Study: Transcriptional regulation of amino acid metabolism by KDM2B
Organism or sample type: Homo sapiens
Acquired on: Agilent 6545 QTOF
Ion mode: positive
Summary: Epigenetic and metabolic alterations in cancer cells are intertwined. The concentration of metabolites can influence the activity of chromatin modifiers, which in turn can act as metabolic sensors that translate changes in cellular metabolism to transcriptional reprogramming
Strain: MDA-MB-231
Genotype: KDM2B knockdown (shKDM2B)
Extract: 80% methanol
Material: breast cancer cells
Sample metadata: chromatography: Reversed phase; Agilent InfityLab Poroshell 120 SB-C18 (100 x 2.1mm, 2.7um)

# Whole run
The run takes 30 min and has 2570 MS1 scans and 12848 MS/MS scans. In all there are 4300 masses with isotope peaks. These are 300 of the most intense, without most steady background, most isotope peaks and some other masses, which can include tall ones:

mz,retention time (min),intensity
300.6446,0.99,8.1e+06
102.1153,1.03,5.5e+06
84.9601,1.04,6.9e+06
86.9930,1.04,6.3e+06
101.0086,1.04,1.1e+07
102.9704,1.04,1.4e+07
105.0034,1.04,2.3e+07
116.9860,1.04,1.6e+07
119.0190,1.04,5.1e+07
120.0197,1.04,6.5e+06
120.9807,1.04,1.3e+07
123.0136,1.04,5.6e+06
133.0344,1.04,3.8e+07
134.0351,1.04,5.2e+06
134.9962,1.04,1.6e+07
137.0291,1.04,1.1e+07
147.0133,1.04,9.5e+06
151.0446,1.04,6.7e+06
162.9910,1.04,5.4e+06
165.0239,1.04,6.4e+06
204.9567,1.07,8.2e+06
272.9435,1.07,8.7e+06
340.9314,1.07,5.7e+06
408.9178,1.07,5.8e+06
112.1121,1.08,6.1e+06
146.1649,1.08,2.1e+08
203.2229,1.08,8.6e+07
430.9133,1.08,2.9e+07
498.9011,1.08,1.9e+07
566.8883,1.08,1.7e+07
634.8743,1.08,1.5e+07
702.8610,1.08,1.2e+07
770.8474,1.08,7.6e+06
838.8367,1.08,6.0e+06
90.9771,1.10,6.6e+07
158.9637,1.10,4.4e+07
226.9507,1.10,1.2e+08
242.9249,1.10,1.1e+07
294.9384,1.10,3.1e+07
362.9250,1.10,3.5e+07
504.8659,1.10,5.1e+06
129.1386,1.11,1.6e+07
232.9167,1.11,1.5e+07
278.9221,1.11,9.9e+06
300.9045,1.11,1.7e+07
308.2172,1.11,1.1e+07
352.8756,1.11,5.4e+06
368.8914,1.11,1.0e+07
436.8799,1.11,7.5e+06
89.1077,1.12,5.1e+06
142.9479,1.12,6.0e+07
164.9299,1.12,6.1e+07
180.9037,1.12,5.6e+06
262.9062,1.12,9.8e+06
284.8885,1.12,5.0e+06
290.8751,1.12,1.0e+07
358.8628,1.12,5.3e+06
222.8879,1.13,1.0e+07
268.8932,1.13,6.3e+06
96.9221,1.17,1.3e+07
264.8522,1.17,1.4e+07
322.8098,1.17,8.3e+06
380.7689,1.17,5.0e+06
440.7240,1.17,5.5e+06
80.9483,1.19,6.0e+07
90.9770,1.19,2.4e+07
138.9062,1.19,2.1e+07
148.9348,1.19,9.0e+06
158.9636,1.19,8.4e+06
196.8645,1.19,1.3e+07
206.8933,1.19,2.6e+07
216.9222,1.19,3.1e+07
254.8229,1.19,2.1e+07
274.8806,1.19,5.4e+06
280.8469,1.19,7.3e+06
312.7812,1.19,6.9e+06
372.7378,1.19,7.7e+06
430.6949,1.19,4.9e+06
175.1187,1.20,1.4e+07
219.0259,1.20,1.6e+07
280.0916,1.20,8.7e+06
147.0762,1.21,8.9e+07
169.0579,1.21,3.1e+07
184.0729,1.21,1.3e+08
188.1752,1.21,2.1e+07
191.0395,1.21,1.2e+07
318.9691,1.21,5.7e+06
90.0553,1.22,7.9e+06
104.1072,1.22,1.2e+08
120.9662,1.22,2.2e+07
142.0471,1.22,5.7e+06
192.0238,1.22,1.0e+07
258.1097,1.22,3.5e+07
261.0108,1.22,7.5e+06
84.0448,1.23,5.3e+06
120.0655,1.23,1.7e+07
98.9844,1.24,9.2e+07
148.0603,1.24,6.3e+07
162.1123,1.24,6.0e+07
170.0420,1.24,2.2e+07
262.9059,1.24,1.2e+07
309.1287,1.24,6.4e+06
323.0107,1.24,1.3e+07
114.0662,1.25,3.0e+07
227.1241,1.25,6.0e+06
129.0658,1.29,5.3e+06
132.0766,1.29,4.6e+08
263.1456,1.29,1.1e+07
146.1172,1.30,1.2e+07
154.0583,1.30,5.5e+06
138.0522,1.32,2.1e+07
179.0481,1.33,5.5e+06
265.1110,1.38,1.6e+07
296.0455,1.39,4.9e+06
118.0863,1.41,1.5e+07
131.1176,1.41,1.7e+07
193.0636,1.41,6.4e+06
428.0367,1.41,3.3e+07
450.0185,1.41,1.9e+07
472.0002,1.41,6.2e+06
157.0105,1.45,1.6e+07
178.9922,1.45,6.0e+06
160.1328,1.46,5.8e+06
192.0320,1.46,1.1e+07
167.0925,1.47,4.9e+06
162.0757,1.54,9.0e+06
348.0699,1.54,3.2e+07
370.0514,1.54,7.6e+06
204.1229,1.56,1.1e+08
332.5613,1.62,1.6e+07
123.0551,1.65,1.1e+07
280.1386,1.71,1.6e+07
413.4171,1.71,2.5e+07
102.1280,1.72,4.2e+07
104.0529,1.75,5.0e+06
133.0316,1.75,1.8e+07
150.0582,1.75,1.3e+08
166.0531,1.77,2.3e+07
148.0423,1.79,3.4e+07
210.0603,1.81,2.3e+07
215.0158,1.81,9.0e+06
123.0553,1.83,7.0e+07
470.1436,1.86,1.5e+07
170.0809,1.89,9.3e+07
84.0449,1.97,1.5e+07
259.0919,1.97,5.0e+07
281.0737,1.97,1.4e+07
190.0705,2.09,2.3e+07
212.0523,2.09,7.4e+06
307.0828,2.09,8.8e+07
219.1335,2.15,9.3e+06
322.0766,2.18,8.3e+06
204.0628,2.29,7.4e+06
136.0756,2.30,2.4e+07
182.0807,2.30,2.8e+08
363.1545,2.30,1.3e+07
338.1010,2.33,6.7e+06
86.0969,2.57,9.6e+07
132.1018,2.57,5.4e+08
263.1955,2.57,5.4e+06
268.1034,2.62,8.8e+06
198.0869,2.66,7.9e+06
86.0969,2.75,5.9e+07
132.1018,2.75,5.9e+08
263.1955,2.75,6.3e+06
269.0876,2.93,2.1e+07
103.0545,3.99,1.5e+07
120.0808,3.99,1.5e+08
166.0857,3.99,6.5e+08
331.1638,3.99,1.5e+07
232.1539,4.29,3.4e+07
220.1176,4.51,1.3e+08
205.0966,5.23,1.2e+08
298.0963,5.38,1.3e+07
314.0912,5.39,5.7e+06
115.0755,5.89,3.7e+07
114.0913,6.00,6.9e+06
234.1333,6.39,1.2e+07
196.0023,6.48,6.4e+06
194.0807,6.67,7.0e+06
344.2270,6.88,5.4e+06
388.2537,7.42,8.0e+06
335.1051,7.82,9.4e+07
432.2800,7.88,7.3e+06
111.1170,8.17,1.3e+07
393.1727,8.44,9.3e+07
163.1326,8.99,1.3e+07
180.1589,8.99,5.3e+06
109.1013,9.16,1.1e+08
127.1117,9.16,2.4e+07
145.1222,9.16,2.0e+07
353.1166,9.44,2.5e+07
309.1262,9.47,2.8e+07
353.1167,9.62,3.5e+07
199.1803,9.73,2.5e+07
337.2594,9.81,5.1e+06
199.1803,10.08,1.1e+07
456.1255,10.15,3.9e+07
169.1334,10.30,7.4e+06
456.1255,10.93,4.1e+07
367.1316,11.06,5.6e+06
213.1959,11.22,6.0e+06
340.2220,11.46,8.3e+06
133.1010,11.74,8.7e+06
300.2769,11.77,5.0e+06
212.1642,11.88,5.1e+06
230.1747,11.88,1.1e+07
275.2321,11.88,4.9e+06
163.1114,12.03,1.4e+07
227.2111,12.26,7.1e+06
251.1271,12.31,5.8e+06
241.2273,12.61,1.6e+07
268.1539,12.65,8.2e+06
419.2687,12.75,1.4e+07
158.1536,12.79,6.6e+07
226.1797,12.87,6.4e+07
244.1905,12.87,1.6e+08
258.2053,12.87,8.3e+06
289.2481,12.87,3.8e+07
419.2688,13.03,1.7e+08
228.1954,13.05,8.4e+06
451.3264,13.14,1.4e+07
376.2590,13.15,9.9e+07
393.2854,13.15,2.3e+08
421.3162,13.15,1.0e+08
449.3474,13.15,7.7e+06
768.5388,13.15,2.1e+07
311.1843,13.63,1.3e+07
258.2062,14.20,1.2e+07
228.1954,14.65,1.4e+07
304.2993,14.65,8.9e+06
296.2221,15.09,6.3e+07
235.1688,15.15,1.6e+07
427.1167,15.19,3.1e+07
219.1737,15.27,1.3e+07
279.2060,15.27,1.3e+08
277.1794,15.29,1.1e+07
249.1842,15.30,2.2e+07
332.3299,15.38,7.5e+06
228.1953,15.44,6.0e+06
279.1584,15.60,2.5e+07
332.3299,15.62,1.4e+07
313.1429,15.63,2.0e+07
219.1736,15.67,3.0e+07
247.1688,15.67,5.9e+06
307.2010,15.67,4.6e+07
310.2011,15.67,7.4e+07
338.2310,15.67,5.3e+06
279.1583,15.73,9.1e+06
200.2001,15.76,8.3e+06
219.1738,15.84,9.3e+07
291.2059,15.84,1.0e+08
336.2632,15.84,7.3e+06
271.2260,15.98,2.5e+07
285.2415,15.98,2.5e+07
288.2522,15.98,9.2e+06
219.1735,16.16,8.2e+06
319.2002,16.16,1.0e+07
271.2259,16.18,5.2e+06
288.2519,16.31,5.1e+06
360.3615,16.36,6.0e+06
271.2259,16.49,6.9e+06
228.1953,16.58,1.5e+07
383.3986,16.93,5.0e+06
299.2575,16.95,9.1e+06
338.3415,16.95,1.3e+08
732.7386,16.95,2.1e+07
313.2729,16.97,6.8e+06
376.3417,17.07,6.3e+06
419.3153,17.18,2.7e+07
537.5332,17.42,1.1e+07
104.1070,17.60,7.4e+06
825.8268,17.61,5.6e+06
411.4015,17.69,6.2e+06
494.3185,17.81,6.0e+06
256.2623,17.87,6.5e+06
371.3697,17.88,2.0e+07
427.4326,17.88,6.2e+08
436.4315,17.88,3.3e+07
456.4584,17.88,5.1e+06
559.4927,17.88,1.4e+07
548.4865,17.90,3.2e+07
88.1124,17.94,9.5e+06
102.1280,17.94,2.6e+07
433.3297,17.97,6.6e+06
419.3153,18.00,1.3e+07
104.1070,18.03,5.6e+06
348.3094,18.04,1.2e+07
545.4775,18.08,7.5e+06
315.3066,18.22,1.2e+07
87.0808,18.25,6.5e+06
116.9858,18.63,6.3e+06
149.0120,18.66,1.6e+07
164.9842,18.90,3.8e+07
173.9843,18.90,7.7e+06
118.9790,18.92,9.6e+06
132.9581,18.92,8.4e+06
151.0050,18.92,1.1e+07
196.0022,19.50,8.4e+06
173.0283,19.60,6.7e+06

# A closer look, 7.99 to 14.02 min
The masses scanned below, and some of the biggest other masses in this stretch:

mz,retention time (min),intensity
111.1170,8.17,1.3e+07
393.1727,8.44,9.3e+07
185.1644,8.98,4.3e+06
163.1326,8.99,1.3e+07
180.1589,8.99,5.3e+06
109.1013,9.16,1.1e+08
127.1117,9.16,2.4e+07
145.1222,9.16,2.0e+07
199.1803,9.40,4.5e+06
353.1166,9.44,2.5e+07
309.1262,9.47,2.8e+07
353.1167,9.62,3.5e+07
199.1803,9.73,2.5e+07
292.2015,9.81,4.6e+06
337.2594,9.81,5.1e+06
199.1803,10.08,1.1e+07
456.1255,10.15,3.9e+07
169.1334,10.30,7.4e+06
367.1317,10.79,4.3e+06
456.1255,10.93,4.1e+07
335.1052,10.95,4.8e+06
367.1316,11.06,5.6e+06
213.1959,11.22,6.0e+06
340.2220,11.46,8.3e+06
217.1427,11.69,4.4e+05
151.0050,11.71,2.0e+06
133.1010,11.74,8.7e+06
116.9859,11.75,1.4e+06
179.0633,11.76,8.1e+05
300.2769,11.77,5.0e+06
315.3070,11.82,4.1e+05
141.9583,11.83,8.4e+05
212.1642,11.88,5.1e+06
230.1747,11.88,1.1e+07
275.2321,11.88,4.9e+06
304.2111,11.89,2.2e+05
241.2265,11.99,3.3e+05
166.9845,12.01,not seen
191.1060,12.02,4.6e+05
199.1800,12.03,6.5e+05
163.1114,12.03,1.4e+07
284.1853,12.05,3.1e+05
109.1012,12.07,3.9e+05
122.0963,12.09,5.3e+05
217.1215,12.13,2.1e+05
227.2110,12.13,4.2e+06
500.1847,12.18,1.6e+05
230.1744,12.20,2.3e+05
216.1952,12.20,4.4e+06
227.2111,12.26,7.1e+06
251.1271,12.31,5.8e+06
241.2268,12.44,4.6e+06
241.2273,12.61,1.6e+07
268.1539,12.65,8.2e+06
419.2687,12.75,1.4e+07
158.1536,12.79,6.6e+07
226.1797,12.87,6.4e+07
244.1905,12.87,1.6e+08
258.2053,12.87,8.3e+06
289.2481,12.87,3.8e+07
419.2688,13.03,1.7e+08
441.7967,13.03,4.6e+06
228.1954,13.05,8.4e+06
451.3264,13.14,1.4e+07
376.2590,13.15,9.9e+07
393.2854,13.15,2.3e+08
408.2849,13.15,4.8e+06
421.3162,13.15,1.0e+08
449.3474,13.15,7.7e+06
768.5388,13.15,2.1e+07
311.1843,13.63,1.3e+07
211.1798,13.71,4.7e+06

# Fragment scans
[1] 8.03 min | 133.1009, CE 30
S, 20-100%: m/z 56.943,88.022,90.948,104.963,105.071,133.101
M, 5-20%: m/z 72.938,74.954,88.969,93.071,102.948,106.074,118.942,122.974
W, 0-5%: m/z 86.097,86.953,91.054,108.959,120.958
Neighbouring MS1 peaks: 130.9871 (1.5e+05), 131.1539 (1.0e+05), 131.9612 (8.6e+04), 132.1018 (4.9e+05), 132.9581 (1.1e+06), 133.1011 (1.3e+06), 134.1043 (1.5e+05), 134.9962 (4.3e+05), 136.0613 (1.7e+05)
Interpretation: Ion formula C10H13+; adduct and structure open. Much of the strong signal is not assigned to this ion.

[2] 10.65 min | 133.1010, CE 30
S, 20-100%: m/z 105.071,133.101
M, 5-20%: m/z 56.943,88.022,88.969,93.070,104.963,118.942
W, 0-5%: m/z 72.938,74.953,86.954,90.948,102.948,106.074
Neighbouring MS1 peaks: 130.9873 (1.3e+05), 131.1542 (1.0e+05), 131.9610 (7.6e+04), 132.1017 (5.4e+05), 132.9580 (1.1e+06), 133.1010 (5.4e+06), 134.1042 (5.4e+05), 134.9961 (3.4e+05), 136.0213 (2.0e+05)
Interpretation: Ion formula C10H13+; adduct and structure open.
Fragment ions:
- 133.101 = precursor
- 105.071 = C8H9+
- 93.070 = C7H9+

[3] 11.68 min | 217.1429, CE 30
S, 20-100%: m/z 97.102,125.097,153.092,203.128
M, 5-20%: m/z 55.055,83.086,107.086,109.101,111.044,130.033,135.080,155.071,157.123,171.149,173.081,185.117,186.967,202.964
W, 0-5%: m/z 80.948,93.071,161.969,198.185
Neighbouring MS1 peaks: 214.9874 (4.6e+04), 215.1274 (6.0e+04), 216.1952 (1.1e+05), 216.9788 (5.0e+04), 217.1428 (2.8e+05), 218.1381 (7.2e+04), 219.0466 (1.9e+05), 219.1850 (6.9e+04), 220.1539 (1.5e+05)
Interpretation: Tentatively Dimethyl azelate, COC(=O)CCCCCCCC(=O)OC or a related isomer (C11H20O4, [M+H]+). Likely class: Fatty Acyls.
Fragment ions:
- 203.128 = C10H19O4+
- 173.081 = C8H13O4+
- 157.123 = C9H17O2+
- 155.071 = C8H11O3+
- 153.092 = C9H13O2+
- 135.080 = C9H11O+
- 125.097 = C8H13O+
- 111.044 = C6H7O2+
- 109.101 = C8H13+
- 107.086 = C8H11+
- 97.102 = C7H13+
- 93.071 = C7H9+
- 83.086 = C6H11+
- 55.055 = C4H7+
Ranked candidates for C11H20O4 [M+H]+:
- Dimethyl azelate, COC(=O)CCCCCCCC(=O)OC 39%
- 10-Methoxy-10-oxodecanoic acid, COC(=O)CCCCCCCCC(=O)O 4%
- none of these 57%

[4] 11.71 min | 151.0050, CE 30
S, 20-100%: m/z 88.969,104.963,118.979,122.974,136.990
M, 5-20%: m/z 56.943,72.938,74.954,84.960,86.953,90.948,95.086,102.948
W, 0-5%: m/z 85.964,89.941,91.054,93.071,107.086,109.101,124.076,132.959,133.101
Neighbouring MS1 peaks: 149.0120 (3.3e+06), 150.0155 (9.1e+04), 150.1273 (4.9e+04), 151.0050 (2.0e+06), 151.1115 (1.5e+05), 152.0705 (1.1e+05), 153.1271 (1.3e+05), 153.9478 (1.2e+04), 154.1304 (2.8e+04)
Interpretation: Reads as inorganic or metal-containing ion.

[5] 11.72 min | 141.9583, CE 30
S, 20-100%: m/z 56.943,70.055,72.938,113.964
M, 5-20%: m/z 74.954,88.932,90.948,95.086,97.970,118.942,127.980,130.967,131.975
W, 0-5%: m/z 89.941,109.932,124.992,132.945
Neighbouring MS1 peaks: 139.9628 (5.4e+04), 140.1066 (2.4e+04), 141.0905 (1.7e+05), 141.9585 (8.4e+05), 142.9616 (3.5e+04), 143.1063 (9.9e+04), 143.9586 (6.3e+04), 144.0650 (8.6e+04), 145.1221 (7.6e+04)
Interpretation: Reads as inorganic or metal-containing ion.

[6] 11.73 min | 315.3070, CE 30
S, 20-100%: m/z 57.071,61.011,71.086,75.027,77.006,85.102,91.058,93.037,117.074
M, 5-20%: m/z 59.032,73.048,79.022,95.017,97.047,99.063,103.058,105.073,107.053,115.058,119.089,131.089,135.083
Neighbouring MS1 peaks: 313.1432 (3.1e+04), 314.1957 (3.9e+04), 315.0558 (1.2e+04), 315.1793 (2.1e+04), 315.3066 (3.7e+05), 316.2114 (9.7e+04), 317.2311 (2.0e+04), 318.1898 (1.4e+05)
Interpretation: Fragments with one fitting formula: 85.102 C6H13+, 71.086 C5H11+.

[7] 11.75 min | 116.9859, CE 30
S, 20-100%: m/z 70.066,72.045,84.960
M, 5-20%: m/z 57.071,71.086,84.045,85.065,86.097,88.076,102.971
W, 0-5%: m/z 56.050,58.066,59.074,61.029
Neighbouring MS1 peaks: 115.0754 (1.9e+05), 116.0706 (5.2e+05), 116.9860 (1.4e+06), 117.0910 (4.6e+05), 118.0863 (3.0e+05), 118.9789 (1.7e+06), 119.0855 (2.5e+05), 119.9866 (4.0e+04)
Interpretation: Precursor loses CH4O to 84.960.

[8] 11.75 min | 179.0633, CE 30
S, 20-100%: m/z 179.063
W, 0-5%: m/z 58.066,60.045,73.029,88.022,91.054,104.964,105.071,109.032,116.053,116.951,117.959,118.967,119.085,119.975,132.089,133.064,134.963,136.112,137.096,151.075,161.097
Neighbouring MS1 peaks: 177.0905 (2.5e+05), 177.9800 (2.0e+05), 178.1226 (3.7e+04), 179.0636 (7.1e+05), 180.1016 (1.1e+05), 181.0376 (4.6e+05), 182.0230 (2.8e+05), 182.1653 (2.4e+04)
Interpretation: Fragments with one fitting formula: 105.071 C8H9+, 91.054 C7H7+.

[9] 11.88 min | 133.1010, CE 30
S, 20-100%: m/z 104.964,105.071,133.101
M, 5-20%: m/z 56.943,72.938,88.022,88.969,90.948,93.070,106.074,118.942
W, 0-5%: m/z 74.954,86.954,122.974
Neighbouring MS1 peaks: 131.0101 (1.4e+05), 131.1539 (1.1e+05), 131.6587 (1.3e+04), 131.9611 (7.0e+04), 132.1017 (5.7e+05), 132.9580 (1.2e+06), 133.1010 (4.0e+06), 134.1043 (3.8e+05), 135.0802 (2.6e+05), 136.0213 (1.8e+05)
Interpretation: Ion formula C10H13+; adduct and structure open.
Fragment ions:
- 133.101 = precursor
- 105.071 = C8H9+
- 93.070 = C7H9+

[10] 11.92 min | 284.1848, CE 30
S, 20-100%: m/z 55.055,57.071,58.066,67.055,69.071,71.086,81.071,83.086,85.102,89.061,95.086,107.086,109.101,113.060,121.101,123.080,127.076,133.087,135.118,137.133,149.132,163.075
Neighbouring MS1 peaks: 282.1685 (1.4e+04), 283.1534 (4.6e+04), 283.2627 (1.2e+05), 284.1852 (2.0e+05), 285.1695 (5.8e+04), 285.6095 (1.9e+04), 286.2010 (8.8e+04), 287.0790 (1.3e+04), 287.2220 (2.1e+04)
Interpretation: Ion formula C15H26NO4+; adduct and structure open.
Fragment ions:
- 149.132 = C11H17+
- 137.133 = C10H17+
- 135.118 = C10H15+
- 127.076 = C7H11O2+
- 123.080 = C8H11O+
- 121.101 = C9H13+
- 113.060 = C6H9O2+
- 109.101 = C8H13+
- 107.086 = C8H11+
- 95.086 = C7H11+
- 85.102 = C6H13+
- 83.086 = C6H11+
- 81.071 = C6H9+
- 71.086 = C5H11+
- 69.071 = C5H9+
- 67.055 = C5H7+
- 57.071 = C4H9+
- 55.055 = C4H7+

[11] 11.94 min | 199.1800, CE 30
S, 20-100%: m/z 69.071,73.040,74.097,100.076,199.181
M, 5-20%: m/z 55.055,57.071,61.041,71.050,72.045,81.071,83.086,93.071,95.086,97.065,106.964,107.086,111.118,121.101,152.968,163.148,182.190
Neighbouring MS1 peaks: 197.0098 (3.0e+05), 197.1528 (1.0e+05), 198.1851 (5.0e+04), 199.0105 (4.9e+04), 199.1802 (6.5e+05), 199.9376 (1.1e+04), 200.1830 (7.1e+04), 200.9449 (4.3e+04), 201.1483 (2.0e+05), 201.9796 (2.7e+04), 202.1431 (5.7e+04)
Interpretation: Ion C11H23N2O+, likely [M+H]+ of C11H22N2O; structure open.
Fragment ions:
- 199.181 = precursor
- 121.101 = C9H13+
- 111.118 = C8H15+
- 107.086 = C8H11+
- 100.076 = C5H10NO+
- 97.065 = C6H9O+
- 95.086 = C7H11+
- 93.071 = C7H9+
- 83.086 = C6H11+
- 81.071 = C6H9+
- 74.097 = C4H12N+
- 73.040 = C2H5N2O+
- 72.045 = C3H6NO+
- 71.050 = C4H7O+
- 69.071 = C5H9+
- 57.071 = C4H9+
- 55.055 = C4H7+
Ranked candidates for C11H22N2O [M+H]+:
- 3-cyclohexyl-1,1-diethylurea, CCN(CC)C(=O)NC1CCCCC1 10%
- none of these 90%

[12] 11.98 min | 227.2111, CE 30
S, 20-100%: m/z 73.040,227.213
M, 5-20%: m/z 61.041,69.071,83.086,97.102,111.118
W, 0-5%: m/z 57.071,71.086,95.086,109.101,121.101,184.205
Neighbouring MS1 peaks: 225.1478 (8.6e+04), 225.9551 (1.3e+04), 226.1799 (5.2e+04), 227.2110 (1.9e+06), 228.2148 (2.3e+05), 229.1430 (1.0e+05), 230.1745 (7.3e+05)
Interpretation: Ion formula C13H27N2O+; adduct and structure open.
Fragment ions:
- 227.213 = precursor
- 111.118 = C8H15+
- 97.102 = C7H13+
- 83.086 = C6H11+
- 73.040 = C2H5N2O+
- 69.071 = C5H9+

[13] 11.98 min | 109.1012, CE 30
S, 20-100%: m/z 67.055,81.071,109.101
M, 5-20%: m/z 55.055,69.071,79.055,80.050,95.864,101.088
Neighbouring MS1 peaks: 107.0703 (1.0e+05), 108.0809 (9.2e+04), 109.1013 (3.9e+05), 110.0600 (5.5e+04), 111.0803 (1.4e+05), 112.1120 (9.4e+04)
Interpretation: Ion formula C8H13+; adduct and structure open.
Fragment ions:
- 109.101 = precursor
- 81.071 = C6H9+
- 79.055 = C6H7+
- 69.071 = C5H9+
- 67.055 = C5H7+
- 55.055 = C4H7+

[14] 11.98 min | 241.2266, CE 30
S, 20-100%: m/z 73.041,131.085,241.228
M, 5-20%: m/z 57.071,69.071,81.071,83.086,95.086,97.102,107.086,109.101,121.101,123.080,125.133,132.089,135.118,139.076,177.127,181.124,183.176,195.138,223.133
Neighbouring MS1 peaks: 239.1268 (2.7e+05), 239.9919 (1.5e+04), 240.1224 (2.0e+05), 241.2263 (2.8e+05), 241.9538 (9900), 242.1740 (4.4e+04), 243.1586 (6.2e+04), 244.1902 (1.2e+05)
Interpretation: Tentative composition C14H29N2O+. This scan alone may not settle the call.
Fragment ions:
- 241.228 = precursor
- 183.176 = C12H23O+
- 125.133 = C9H17+
- 123.080 = C8H11O+
- 121.101 = C9H13+
- 109.101 = C8H13+
- 107.086 = C8H11+
- 97.102 = C7H13+
- 95.086 = C7H11+
- 83.086 = C6H11+
- 81.071 = C6H9+
- 73.041 = C2H5N2O+
- 69.071 = C5H9+
- 57.071 = C4H9+

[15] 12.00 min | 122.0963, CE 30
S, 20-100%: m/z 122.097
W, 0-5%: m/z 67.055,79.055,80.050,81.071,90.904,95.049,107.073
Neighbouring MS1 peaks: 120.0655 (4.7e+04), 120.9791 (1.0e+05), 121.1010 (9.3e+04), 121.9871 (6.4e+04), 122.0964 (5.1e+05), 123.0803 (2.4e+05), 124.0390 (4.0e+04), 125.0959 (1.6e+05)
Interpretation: Ion formula C8H12N+; adduct and structure open.
Fragment ions:
- 122.097 = precursor
- 107.073 = C7H9N+•
- 81.071 = C6H9+
- 80.050 = C5H6N+
- 79.055 = C6H7+
- 67.055 = C5H7+

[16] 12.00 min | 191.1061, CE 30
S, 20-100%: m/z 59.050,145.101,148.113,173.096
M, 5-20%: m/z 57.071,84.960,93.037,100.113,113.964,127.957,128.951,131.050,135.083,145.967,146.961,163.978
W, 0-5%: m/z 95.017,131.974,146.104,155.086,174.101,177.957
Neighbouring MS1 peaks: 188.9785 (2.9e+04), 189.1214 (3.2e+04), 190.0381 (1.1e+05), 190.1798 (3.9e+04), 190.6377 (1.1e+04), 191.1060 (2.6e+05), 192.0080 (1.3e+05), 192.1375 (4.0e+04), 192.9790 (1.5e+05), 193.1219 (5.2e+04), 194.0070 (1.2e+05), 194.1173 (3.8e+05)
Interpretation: Ion formula C12H15O2+; adduct and structure open.
Fragment ions:
- 173.096 = C12H13O+
- 145.101 = C11H13+
- 131.050 = C9H7O+
- 59.050 = C3H7O+
- 57.071 = C4H9+
Ranked candidates for C12H14O2 [M+H]+:
- Butylphthalide, CCCCC1OC(=O)c2ccccc21 26%
- 3,5-dimethyl-5-phenyloxolan-2-one, CC1CC(C)(c2ccccc2)OC1=O 4%
- 7-oxatetracyclo[6.5.0.02,6.04,9]trideca-10,12-dien-5-ol, OC1C2CC3C4C=CC=CC2C4OC13 3%
- none of these 67%

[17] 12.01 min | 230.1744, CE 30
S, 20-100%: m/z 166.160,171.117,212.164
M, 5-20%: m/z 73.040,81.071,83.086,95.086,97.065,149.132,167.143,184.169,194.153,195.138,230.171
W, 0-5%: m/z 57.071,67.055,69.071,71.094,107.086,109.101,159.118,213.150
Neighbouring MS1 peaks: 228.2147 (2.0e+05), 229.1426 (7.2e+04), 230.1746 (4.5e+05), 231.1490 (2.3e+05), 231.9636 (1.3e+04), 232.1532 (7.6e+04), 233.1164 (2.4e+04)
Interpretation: Ion C12H24NO3+, likely [M+H]+ of C12H23NO3; structure open.
Fragment ions:
- 213.150 = C12H21O3+
- 212.164 = C12H22NO2+
- 195.138 = C12H19O2+
- 184.169 = C11H22NO+
- 167.143 = C11H19O+
- 166.160 = C11H20N+
- 159.118 = C12H15+
- 109.101 = C8H13+
- 107.086 = C8H11+
- 97.065 = C6H9O+
- 95.086 = C7H11+
- 83.086 = C6H11+
- 81.071 = C6H9+
- 69.071 = C5H9+
- 67.055 = C5H7+
- 57.071 = C4H9+
Ranked candidates for C12H23NO3 [M+H]+:
- 12-amino-12-oxododecanoic acid, NC(=O)CCCCCCCCCCC(=O)O (in silico) 21%
- none of these 79%

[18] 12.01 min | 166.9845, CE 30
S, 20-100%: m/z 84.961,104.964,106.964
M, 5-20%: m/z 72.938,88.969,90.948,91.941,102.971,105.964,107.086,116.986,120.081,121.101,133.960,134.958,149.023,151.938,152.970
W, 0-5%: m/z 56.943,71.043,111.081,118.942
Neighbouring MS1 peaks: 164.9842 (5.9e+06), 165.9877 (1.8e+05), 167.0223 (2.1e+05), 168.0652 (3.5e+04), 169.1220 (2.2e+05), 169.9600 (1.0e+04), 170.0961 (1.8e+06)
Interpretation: Reads as inorganic or metal-containing ion.

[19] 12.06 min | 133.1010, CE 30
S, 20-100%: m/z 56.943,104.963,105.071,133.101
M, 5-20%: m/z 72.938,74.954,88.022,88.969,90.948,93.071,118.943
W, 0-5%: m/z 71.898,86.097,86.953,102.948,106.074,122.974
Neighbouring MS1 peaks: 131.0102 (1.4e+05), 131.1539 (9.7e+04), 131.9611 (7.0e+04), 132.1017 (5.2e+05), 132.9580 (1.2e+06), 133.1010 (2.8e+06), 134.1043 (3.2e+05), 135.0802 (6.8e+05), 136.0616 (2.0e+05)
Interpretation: Ion formula C10H13+; adduct and structure open.
Fragment ions:
- 133.101 = precursor
- 105.071 = C8H9+
- 93.071 = C7H9+

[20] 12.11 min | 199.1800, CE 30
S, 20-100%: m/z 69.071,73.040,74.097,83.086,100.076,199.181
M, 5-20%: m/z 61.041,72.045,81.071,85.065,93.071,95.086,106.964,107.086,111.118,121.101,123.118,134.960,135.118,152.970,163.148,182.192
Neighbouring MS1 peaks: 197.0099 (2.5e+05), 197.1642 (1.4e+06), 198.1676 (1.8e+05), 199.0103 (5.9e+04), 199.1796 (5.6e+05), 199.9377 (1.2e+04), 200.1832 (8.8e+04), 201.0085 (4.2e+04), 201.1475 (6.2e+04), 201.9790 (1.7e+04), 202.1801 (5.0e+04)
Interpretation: Ion C11H23N2O+, likely [M+H]+ of C11H22N2O; structure open.
Fragment ions:
- 199.181 = precursor
- 135.118 = C10H15+
- 123.118 = C9H15+
- 121.101 = C9H13+
- 111.118 = C8H15+
- 107.086 = C8H11+
- 100.076 = C5H10NO+
- 95.086 = C7H11+
- 93.071 = C7H9+
- 85.065 = C5H9O+
- 83.086 = C6H11+
- 81.071 = C6H9+
- 74.097 = C4H12N+
- 73.040 = C2H5N2O+
- 72.045 = C3H6NO+
- 69.071 = C5H9+
Ranked candidates for C11H22N2O [M+H]+:
- 3-cyclohexyl-1,1-diethylurea, CCN(CC)C(=O)NC1CCCCC1 10%
- none of these 90%

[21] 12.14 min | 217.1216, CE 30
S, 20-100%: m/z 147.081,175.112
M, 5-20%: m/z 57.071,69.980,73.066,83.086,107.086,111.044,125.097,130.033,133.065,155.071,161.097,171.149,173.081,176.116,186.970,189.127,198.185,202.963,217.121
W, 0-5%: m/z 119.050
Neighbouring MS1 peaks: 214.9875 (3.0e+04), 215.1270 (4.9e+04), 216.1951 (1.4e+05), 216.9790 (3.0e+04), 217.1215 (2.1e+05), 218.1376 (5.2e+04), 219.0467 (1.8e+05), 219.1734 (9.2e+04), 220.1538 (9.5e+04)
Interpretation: Ion formula C14H17O2+; adduct and structure open.
Fragment ions:
- 217.121 = precursor
- 175.112 = C12H15O+
- 161.097 = C11H13O+
- 147.081 = C10H11O+
- 133.065 = C9H9O+
- 125.097 = C8H13O+
- 119.050 = C8H7O+
- 111.044 = C6H7O2+
- 107.086 = C8H11+
- 83.086 = C6H11+
- 73.066 = C4H9O+
- 57.071 = C4H9+

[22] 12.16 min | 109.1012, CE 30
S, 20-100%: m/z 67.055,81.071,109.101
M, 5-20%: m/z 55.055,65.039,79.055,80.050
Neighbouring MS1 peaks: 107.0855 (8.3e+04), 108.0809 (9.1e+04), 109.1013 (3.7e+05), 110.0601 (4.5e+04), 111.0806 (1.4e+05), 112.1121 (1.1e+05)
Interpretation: Ion formula C8H13+; adduct and structure open.
Fragment ions:
- 109.101 = precursor
- 81.071 = C6H9+
- 79.055 = C6H7+
- 67.055 = C5H7+
- 65.039 = C5H5+
- 55.055 = C4H7+

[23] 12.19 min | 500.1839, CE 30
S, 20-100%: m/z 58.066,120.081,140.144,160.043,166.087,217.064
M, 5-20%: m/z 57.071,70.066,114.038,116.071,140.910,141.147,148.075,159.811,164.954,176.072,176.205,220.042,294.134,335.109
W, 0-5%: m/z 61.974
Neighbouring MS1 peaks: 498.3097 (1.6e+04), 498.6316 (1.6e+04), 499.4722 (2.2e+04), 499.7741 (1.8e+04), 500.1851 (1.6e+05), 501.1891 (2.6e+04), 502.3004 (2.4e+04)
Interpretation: Ion C25H30N3O6S+, likely [M+H]+ of C25H29N3O6S; structure open. Likely class: Carboxylic acids and derivatives.
Fragment ions:
- 335.109 = C24H15O2+
- 294.134 = C15H20NO5+
- 176.072 = C10H10NO2+
- 166.087 = C9H12NO2+
- 160.043 = C6H10NO2S+
- 148.075 = C9H10NO+
- 140.144 = C9H18N+
- 120.081 = C8H10N+
- 116.071 = C5H10NO2+
- 114.038 = C5H8NS+
- 70.066 = C4H8N+
- 58.066 = C3H8N+
- 57.071 = C4H9+
Ranked candidates for C25H29N3O6S [M+H]+:
- CC1(C)SC(C(NC(=O)Cc2ccccc2)C(=O)NC(Cc2ccccc2)C(=O)O)NC1C(=O)O (in silico) 23%
- none of these 77%

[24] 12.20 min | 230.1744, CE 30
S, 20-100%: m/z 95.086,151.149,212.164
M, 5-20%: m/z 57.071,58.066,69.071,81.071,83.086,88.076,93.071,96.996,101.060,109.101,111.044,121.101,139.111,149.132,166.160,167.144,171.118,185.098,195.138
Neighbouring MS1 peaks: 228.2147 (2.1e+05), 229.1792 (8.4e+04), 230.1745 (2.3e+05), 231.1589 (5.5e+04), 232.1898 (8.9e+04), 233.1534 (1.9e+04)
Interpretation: Ion formula C12H24NO3+; adduct and structure open.
Fragment ions:
- 212.164 = C12H22NO2+
- 195.138 = C12H19O2+
- 167.144 = C11H19O+
- 166.160 = C11H20N+
- 151.149 = C11H19+
- 149.132 = C11H17+
- 139.111 = C9H15O+
- 121.101 = C9H13+
- 111.044 = C6H7O2+
- 109.101 = C8H13+
- 101.060 = C5H9O2+
- 95.086 = C7H11+
- 93.071 = C7H9+
- 83.086 = C6H11+
- 81.071 = C6H9+
- 69.071 = C5H9+
- 57.071 = C4H9+

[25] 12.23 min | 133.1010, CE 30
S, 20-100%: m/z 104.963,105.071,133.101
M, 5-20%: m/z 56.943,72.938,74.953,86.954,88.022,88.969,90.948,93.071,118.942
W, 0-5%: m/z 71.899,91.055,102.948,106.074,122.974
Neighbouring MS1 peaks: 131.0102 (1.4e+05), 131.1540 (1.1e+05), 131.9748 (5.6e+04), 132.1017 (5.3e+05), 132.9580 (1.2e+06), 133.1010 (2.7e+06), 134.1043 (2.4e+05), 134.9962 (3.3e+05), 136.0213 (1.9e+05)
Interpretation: Ion formula C10H13+; adduct and structure open.
Fragment ions:
- 133.101 = precursor
- 105.071 = C8H9+
- 93.071 = C7H9+

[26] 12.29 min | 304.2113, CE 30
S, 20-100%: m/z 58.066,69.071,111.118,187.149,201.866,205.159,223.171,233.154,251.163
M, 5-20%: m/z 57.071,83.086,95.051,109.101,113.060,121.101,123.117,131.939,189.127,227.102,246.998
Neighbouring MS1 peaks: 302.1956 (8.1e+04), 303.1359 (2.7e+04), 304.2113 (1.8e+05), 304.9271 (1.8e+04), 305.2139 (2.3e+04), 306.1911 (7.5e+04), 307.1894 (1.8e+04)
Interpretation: Ion formula C15H30NO5+; adduct and structure open.
Fragment ions:
- 233.154 = C15H21O2+
- 223.171 = C14H23O2+
- 205.159 = C14H21O+
- 187.149 = C14H19+
- 123.117 = C9H15+
- 121.101 = C9H13+
- 113.060 = C6H9O2+
- 111.118 = C8H15+
- 109.101 = C8H13+
- 83.086 = C6H11+
- 69.071 = C5H9+
- 57.071 = C4H9+

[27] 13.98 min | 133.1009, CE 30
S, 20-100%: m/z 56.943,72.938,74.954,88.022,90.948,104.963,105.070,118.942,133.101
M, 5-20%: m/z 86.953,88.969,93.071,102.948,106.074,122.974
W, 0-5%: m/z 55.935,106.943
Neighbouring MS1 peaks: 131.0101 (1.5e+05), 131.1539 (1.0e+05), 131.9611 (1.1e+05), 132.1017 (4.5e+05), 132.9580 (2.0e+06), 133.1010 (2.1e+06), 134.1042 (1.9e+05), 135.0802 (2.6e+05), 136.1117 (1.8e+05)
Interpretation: Ion formula C10H13+; adduct and structure open. Much of the strong signal is not assigned to this ion.

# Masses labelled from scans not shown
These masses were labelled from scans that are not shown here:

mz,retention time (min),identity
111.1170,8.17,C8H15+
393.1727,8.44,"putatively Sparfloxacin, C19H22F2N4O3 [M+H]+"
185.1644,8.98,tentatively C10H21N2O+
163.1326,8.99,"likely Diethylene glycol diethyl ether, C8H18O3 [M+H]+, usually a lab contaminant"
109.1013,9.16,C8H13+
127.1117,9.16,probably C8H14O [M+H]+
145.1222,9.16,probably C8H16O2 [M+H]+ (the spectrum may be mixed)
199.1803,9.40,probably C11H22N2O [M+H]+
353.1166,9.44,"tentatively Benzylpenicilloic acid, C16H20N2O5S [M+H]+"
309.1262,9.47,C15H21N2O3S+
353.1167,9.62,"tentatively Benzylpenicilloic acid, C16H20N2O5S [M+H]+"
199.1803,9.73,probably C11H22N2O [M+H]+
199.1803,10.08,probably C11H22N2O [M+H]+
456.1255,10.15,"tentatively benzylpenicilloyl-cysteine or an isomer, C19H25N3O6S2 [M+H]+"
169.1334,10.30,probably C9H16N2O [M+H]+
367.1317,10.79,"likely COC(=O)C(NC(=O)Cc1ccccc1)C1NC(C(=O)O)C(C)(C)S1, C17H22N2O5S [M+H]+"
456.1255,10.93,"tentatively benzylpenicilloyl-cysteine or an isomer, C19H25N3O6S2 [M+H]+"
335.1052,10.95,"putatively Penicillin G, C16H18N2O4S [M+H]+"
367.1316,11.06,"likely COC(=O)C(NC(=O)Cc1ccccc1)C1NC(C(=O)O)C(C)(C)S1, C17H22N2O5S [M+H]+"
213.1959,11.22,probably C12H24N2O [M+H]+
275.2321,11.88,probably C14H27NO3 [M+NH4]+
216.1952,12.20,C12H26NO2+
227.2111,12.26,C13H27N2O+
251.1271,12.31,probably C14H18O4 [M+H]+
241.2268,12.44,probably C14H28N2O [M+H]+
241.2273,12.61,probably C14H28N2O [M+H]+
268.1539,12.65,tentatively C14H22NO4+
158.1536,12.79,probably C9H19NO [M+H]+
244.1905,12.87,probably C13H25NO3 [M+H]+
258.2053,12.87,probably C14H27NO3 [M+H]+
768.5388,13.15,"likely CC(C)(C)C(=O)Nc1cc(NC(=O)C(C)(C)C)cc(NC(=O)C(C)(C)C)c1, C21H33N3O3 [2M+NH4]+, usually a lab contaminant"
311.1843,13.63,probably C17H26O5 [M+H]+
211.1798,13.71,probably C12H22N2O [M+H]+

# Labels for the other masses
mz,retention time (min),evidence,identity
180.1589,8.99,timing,"probably [M+NH4]+ of the molecule that gives 163.1326 (likely Diethylene glycol diethyl ether), usually a lab contaminant"
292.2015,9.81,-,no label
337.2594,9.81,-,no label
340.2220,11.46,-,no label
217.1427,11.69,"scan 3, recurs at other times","tentatively Dimethyl azelate or an isomer, C11H20O4 [M+H]+ (perhaps background, or a peak's tail)"
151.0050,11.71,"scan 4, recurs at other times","probably an inorganic or metal-containing ion (perhaps background, or a peak's tail)"
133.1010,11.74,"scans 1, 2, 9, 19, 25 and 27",probably C10H13+ (the spectrum may be mixed)
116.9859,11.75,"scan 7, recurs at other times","no label (perhaps background, or a peak's tail)"
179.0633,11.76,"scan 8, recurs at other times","no label (perhaps background, or a peak's tail)"
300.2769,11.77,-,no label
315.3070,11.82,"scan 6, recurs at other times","no label (perhaps background, or a peak's tail)"
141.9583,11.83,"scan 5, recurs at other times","probably an inorganic or metal-containing ion (perhaps background, or a peak's tail)"
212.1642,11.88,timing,probably [M+H-H2O]+ of the molecule that gives 230.1747 (C12H23NO3)
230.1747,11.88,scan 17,probably C12H23NO3 [M+H]+
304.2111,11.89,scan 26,C15H30NO5+
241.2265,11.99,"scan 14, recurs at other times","tentatively C14H29N2O+ (perhaps background, or a peak's tail)"
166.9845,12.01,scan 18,"probably an inorganic or metal-containing ion (not in the survey scan, so doubtful)"
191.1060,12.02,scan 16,C12H15O2+
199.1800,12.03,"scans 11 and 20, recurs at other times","probably C11H22N2O [M+H]+ (perhaps background, or a peak's tail)"
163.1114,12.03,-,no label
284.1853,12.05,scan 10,C15H26NO4+
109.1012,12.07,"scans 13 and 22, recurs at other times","C8H13+ (perhaps background, or a peak's tail)"
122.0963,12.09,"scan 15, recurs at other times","C8H12N+ (perhaps background, or a peak's tail)"
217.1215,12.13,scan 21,C14H17O2+
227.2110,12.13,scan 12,C13H27N2O+
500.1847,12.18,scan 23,probably C25H29N3O6S [M+H]+
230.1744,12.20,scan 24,C12H24NO3+
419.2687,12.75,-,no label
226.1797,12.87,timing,probably [M+H-H2O]+ of the molecule that gives 244.1905 (C13H25NO3)
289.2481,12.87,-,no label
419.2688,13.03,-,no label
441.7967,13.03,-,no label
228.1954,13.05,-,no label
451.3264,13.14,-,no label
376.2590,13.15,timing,"probably [M+H]+ of the molecule that gives 768.5388 (C21H33N3O3), usually a lab contaminant"
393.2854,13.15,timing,"probably [M+NH4]+ of the molecule that gives 768.5388 (C21H33N3O3), usually a lab contaminant"
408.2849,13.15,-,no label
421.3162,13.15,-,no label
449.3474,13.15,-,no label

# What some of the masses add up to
- At 8.99 min, 2 masses probably come from one molecule, likely Diethylene glycol diethyl ether (C8H18O3), usually a lab contaminant: 163.1326 [M+H]+ and 180.1589 [M+NH4]+.
- At 11.88 min, 2 masses probably come from one molecule, C12H23NO3: 230.1747 [M+H]+ and 212.1642 [M+H-H2O]+.
- At 12.87 min, 2 masses probably come from one molecule, C13H25NO3: 244.1905 [M+H]+ and 226.1797 [M+H-H2O]+.
- At 13.15 min, 3 masses probably come from one molecule, likely CC(C)(C)C(=O)Nc1cc(NC(=O)C(C)(C)C)cc(NC(=O)C(C)(C)C)c1 (C21H33N3O3), usually a lab contaminant: 768.5388 [2M+NH4]+, 376.2590 [M+H]+ and 393.2854 [M+NH4]+.